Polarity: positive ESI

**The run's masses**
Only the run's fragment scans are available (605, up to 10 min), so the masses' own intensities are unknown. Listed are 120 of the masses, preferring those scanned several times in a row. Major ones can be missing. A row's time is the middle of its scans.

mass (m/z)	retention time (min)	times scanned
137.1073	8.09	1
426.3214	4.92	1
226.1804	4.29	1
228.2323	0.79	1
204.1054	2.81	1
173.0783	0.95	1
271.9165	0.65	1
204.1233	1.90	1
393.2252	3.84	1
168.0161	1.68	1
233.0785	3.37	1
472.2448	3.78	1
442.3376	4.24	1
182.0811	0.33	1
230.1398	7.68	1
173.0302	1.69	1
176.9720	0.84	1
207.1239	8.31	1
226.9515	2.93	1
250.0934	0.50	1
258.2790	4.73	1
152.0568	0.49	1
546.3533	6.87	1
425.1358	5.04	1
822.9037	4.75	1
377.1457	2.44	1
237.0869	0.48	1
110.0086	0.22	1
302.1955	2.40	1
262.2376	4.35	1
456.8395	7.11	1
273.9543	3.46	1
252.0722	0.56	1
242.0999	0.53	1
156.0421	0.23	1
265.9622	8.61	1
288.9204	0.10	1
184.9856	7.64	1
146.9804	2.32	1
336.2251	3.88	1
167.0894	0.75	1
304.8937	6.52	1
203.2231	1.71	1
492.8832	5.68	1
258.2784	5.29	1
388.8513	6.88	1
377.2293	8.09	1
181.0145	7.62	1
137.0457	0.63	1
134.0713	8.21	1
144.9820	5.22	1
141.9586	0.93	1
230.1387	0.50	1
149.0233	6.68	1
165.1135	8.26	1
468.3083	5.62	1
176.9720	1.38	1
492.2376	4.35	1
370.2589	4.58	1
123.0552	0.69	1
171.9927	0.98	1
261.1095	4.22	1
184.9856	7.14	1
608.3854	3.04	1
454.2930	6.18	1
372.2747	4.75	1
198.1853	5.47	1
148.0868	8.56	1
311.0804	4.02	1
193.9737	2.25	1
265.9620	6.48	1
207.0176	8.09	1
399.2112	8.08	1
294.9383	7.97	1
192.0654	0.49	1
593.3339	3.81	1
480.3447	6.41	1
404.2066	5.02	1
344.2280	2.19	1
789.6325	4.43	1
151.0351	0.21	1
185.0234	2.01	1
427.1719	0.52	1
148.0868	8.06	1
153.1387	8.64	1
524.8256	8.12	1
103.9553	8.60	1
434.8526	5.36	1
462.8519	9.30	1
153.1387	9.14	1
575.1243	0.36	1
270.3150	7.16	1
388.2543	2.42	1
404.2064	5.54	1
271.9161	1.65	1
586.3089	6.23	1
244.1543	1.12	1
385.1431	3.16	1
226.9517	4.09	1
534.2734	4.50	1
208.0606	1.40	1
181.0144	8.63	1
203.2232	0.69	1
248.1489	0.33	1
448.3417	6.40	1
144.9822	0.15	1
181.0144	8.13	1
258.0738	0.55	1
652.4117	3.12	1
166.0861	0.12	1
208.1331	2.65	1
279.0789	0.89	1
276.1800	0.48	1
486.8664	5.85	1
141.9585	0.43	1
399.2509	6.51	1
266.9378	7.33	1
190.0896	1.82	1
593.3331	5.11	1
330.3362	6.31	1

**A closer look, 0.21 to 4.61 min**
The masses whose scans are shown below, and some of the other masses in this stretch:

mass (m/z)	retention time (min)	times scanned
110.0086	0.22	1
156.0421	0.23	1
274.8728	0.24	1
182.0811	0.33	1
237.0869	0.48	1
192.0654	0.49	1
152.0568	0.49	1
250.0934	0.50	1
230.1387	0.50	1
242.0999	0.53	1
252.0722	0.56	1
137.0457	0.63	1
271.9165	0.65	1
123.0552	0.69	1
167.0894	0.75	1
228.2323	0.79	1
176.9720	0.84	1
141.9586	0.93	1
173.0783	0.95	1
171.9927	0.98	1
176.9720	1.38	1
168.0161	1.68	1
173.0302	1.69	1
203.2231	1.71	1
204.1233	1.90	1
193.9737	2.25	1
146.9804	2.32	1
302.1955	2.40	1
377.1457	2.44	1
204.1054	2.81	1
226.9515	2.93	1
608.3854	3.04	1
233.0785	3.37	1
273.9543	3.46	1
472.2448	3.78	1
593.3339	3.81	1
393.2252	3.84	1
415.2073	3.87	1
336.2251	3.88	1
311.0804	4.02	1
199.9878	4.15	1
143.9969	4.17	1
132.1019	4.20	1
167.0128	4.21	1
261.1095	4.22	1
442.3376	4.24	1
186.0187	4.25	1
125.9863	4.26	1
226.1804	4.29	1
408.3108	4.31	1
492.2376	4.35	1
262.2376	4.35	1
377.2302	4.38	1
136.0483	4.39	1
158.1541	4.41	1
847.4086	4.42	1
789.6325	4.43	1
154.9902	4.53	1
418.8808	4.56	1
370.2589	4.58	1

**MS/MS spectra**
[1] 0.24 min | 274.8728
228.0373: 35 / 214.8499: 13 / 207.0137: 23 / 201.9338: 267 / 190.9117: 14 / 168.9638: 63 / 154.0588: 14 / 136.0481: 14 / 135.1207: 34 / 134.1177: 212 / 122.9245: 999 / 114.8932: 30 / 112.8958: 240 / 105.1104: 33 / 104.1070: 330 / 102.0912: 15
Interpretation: Not annotated.

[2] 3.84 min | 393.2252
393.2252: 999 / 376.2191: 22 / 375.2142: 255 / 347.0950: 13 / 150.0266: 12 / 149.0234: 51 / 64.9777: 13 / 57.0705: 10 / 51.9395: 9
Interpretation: Tentatively 6-keto-PGF1a, CCCCCC(O)C=CC1C(O)CC(O)C1CC(=O)CCCCC(=O)O (C20H34O6, [M+Na]+). Class: Fatty Acyls.
Peak formulas, by exact mass: 149.0234 = C8H5O3+ | 375.2142 = C20H32NaO5+ (H2O lost) | 393.2252 = precursor
Chance of each structure for C20H34O6 [M+Na]+: 6-keto-PGF1a, CCCCCC(O)C=CC1C(O)CC(O)C1CC(=O)CCCCC(=O)O, p=0.62 | TXB2, CCCCCC(O)C=CC1OC(O)CC(O)C1CC=CCCCC(=O)O, p=0.12 | 19R-Hydroxy-PGE1, CC(O)CCCC(O)C=CC1C(O)CC(=O)C1CCCCCCC(=O)O, p=0.06 | something else, p=0.20

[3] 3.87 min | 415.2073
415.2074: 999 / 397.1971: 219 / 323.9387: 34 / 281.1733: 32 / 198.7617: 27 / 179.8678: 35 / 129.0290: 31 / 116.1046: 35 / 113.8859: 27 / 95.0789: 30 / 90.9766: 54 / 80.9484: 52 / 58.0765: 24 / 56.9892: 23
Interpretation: Appears at about the same time as scan 2, and together they fit one molecule, C20H34O6, as [M+Na]+ there and [M+2Na-H]+ here. Without that clue: Precursor loses H2O to 397.1971. Ranked ion formulas (unconfirmed): C19H31N2O8+, score 0.46.

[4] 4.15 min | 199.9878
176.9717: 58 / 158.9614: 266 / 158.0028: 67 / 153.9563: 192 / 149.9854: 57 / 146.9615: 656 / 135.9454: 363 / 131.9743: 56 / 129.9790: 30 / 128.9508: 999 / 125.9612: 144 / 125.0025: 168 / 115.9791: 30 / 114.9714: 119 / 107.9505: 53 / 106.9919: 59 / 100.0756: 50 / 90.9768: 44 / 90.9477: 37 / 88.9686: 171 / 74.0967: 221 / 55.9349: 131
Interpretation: Reads as inorganic or metal-containing ion.

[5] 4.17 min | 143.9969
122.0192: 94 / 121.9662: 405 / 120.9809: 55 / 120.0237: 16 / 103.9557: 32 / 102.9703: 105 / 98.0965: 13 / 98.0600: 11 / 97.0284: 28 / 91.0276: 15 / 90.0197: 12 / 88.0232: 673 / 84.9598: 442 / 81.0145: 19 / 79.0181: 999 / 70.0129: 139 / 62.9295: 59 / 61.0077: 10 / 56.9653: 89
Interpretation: Reads as inorganic or metal-containing ion. This scan alone may not settle the call.

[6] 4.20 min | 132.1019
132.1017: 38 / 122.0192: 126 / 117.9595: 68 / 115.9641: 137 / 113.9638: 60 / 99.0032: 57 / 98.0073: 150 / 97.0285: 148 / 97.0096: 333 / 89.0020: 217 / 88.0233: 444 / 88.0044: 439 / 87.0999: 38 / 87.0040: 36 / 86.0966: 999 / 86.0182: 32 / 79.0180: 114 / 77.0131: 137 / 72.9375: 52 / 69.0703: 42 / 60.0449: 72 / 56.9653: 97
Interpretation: Ion C6H14NO2+, likely [M+H]+ of C6H13NO2; structure open. Much of the strong signal is not assigned to this ion.

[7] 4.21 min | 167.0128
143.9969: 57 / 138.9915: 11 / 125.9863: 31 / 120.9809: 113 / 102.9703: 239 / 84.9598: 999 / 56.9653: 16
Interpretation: Reads as inorganic or metal-containing ion.

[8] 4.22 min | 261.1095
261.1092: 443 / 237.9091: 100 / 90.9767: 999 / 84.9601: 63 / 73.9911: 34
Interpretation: The ion is C13H18NaO4+. This ion alone may not settle the call. Much of the strong signal is not assigned to this ion.

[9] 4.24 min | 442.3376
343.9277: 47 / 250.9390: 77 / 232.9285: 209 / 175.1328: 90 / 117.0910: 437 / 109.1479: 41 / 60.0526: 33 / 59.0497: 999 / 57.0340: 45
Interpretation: [M+NH4]+ of C21H44O8, probably PPG (7), CC(O)COC(C)COC(C)COC(C)COC(C)COC(C)COC(C)CO. Class: Organooxygen compounds.
Peak formulas, by exact mass: 57.0340 = C3H5O+ | 59.0497 = C3H7O+ | 117.0910 = C6H13O2+ | 175.1328 = C9H19O3+
Chance of each structure for C21H44O8 [M+NH4]+: PPG (7), CC(O)COC(C)COC(C)COC(C)COC(C)COC(C)COC(C)CO, p=0.83 | CC(O)COCC(C)OCC(C)OCC(C)OCC(C)OCC(C)OCC(C)O, p=0.03 | something else, p=0.14

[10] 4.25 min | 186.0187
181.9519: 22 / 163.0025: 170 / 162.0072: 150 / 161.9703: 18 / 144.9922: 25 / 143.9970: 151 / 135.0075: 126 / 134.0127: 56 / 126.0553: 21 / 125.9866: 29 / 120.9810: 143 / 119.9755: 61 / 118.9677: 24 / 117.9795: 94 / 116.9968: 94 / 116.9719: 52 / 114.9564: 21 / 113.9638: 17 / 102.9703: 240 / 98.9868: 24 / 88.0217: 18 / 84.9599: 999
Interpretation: Reads as calcium adduct ion (CaC4H8N3O3+).

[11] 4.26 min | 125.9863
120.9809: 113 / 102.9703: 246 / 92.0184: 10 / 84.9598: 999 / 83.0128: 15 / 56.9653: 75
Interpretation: Reads as calcium adduct ion (CaC3H4NO2+).

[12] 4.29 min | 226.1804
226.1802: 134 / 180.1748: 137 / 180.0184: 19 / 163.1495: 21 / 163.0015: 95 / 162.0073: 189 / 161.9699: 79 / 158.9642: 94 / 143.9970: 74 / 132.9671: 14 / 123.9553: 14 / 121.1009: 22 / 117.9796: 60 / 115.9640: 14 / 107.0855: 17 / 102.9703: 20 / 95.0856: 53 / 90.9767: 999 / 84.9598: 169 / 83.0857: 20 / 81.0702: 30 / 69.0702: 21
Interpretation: The ion is C13H24NO2+. This scan alone may not settle the call. Much of the strong signal is not assigned to this ion.

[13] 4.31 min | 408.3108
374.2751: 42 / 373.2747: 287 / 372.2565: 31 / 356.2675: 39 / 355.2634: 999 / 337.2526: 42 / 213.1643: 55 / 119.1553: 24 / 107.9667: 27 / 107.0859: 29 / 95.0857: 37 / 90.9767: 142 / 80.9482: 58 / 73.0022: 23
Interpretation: Tentatively 7alpha-hydroxy-3-oxo-5beta-cholan-24-oate, CC(CCC(=O)O)C1CCC2C3C(O)CC4CC(=O)CCC4(C)C3CCC12C or a related isomer (C24H38O4, [M+NH4]+). Class: Steroids and steroid derivatives.
Peak formulas, by exact mass: 213.1643 = C16H21+ | 337.2526 = C24H33O+ | 355.2634 = C24H35O2+ (2 H2O + NH3 lost) | 373.2747 = C24H37O3+ (H2O + NH3 lost)
Chance of each structure for C24H38O4 [M+NH4]+: 7alpha-hydroxy-3-oxo-5beta-cholan-24-oate, CC(CCC(=O)O)C1CCC2C3C(O)CC4CC(=O)CCC4(C)C3CCC12C, p=0.18 | Apocholic acid, CC(CCC(=O)O)C1CCC2=C3CCC4CC(O)CCC4(C)C3CC(O)C21C, p=0.18 | 3beta,6beta-Dihydroxychol-4-en-24-oic Acid, CC(CCC(=O)O)C1CCC2C3CC(O)C4=CC(O)CCC4(C)C3CCC12C, p=0.08 | something else, p=0.56

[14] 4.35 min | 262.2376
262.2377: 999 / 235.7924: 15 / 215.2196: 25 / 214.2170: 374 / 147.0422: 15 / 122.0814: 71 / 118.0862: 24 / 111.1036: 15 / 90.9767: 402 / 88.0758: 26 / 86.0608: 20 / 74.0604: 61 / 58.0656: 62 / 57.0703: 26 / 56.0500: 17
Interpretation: The ion is C14H32NO3+. Class: Organonitrogen compounds.
Peak formulas, by exact mass: 56.0500 = C3H6N+ | 57.0703 = C4H9+ | 58.0656 = C3H8N+ | 74.0604 = C3H8NO+ | 86.0608 = C4H8NO+ | 88.0758 = C4H10NO+ | 118.0862 = C5H12NO2+ | 122.0814 = C4H12NO3+ | 214.2170 = C13H28NO+ (CH4O2 lost) | 262.2377 = precursor
Chance of each structure for C14H32NO3 [M]+: CCCCCCCCCC[N+](O)(CCO)CCO (in silico), p=0.15 | something else, p=0.85

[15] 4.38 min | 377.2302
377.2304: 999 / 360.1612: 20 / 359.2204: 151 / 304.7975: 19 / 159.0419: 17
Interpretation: Ion C20H34NaO5+, likely [M+Na]+ of C20H34O5; structure open.
Peak formulas, by exact mass: 159.0419 = C8H8NaO2+ | 359.2204 = C20H32NaO4+ (H2O lost) | 377.2304 = precursor
Chance of each structure for C20H34O5 [M+Na]+: dinoprost, CCCCCC(O)C=CC1C(O)CC(O)C1CC=CCCCC(=O)O, p=0.27 | alprostadil, CCCCCC(O)C=CC1C(O)CC(=O)C1CCCCCCC(=O)O, p=0.06 | something else, p=0.67

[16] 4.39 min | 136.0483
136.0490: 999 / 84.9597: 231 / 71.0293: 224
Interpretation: Tentative composition C4H7N3NaO+. This ion alone may not settle the call.

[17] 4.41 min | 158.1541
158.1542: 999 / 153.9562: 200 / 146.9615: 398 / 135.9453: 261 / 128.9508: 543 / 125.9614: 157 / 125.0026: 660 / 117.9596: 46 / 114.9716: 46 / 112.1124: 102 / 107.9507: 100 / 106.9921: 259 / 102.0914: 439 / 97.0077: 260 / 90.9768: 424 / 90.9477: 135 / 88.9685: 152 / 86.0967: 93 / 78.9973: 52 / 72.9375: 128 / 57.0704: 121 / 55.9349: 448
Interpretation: Ion C9H20NO+, likely [M+H]+ of C9H19NO; structure open. Much of the strong signal is not assigned to this ion.

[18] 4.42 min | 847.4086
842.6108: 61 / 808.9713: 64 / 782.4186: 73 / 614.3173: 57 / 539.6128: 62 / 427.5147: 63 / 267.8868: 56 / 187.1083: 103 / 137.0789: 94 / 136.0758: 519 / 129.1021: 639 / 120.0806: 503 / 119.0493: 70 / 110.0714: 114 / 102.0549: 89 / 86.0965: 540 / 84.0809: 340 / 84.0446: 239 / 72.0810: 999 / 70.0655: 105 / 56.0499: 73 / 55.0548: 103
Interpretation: No confident match or formula.

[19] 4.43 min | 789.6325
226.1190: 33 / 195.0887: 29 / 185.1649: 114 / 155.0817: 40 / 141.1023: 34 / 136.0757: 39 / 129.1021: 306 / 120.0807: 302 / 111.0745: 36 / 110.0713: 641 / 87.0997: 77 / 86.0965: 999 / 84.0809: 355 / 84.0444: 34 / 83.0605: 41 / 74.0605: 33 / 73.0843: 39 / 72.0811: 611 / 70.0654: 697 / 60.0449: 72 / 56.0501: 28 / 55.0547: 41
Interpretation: No annotation.

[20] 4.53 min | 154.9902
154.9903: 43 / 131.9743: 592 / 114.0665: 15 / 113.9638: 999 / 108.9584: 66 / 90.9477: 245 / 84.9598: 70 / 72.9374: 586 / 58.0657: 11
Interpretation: Reads as inorganic or metal-containing ion.

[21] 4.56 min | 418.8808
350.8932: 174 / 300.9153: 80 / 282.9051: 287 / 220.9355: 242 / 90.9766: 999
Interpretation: Reads as inorganic or metal-containing ion.

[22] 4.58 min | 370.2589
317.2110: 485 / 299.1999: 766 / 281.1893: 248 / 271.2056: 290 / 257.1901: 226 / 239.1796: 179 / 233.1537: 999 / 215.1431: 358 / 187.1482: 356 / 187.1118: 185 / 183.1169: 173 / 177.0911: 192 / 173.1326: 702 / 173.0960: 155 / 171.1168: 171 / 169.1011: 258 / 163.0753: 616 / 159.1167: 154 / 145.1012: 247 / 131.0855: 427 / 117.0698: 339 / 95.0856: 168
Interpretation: The ion is C20H36NO5+. Class: Fatty Acyls.
Peak formulas, by exact mass: 95.0856 = C7H11+ | 117.0698 = C9H9+ | 131.0855 = C10H11+ | 145.1012 = C11H13+ | 159.1167 = C12H15+ | 163.0753 = C10H11O2+ | 169.1011 = C13H13+ | 171.1168 = C13H15+ | 173.0960 = C12H13O+ | 173.1326 = C13H17+ | 177.0911 = C11H13O2+ | 183.1169 = C14H15+ | 187.1118 = C13H15O+ | 187.1482 = C14H19+ | 239.1796 = C18H23+ | 257.1901 = C18H25O+ | 271.2056 = C19H27O+ | 281.1893 = C20H25O+ | 299.1999 = C20H27O2+ | 317.2110 = C20H29O3+ (2 H2O + NH3 lost)

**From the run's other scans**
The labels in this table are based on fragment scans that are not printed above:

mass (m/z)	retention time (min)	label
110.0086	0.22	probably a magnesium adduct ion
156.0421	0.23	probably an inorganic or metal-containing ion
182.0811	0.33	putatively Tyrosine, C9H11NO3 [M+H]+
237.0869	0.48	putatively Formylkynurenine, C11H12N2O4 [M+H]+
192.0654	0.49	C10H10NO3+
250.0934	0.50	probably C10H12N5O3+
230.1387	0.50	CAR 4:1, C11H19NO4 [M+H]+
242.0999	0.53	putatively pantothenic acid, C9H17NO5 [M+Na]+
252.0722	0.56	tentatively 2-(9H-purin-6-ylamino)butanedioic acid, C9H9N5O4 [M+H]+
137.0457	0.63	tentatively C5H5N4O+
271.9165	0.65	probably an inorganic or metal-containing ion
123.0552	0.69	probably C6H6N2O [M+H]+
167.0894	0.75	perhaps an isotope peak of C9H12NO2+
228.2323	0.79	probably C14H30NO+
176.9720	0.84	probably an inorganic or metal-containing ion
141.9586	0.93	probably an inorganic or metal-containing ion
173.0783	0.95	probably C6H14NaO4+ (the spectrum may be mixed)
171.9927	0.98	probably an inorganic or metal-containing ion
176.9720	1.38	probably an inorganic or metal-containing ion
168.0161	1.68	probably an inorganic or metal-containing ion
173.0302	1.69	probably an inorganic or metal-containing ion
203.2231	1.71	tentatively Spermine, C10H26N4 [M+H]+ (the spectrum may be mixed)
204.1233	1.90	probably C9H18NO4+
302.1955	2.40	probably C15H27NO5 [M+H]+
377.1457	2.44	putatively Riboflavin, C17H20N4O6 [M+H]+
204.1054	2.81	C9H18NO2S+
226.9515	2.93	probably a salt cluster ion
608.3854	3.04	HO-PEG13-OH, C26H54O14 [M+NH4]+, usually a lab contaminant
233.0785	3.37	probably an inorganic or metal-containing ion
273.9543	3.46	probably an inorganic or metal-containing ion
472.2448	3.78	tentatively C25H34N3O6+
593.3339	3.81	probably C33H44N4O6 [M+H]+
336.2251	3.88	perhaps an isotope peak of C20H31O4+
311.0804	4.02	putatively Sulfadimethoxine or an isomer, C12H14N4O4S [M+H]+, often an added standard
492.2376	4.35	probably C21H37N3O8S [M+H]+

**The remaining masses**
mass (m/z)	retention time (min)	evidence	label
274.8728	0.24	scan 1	no label
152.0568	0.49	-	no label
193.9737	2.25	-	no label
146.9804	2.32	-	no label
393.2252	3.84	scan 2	tentatively 6-keto-PGF1a, C20H34O6 [M+Na]+
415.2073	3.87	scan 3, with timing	probably [M+2Na-H]+ of the molecule that gives 393.2252 (tentatively 6-keto-PGF1a)
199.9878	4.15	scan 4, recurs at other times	probably an inorganic or metal-containing ion (perhaps background, or a peak's tail)
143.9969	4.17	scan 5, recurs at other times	probably an inorganic or metal-containing ion (perhaps background, or a peak's tail)
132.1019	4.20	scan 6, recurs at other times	probably C6H13NO2 [M+H]+ (the spectrum may be mixed) (perhaps background, or a peak's tail)
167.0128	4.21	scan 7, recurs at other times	probably an inorganic or metal-containing ion (perhaps background, or a peak's tail)
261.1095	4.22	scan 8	probably C13H18NaO4+ (the spectrum may be mixed)
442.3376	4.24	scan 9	likely PPG (7), C21H44O8 [M+NH4]+, usually a lab contaminant
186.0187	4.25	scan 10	probably a calcium adduct ion
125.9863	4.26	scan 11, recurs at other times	probably a calcium adduct ion (perhaps background, or a peak's tail)
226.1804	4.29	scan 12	probably C13H24NO2+ (the spectrum may be mixed)
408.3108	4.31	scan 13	tentatively 7alpha-hydroxy-3-oxo-5beta-cholan-24-oate or an isomer, C24H38O4 [M+NH4]+
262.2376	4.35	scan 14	C14H32NO3+
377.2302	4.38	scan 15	probably C20H34O5 [M+Na]+
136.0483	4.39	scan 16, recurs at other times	tentatively C4H7N3NaO+ (perhaps background, or a peak's tail)
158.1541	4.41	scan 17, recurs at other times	probably C9H19NO [M+H]+ (the spectrum may be mixed) (perhaps background, or a peak's tail)
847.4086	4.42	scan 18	no label
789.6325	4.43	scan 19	no label
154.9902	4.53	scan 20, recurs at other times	probably an inorganic or metal-containing ion (perhaps background, or a peak's tail)
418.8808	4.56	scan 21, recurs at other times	probably an inorganic or metal-containing ion (perhaps background, or a peak's tail)
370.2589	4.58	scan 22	C20H36NO5+

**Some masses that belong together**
- At 3.84 min, 2 masses probably come from one molecule, tentatively 6-keto-PGF1a (C20H34O6): 393.2252 [M+Na]+ and 415.2073 [M+2Na-H]+.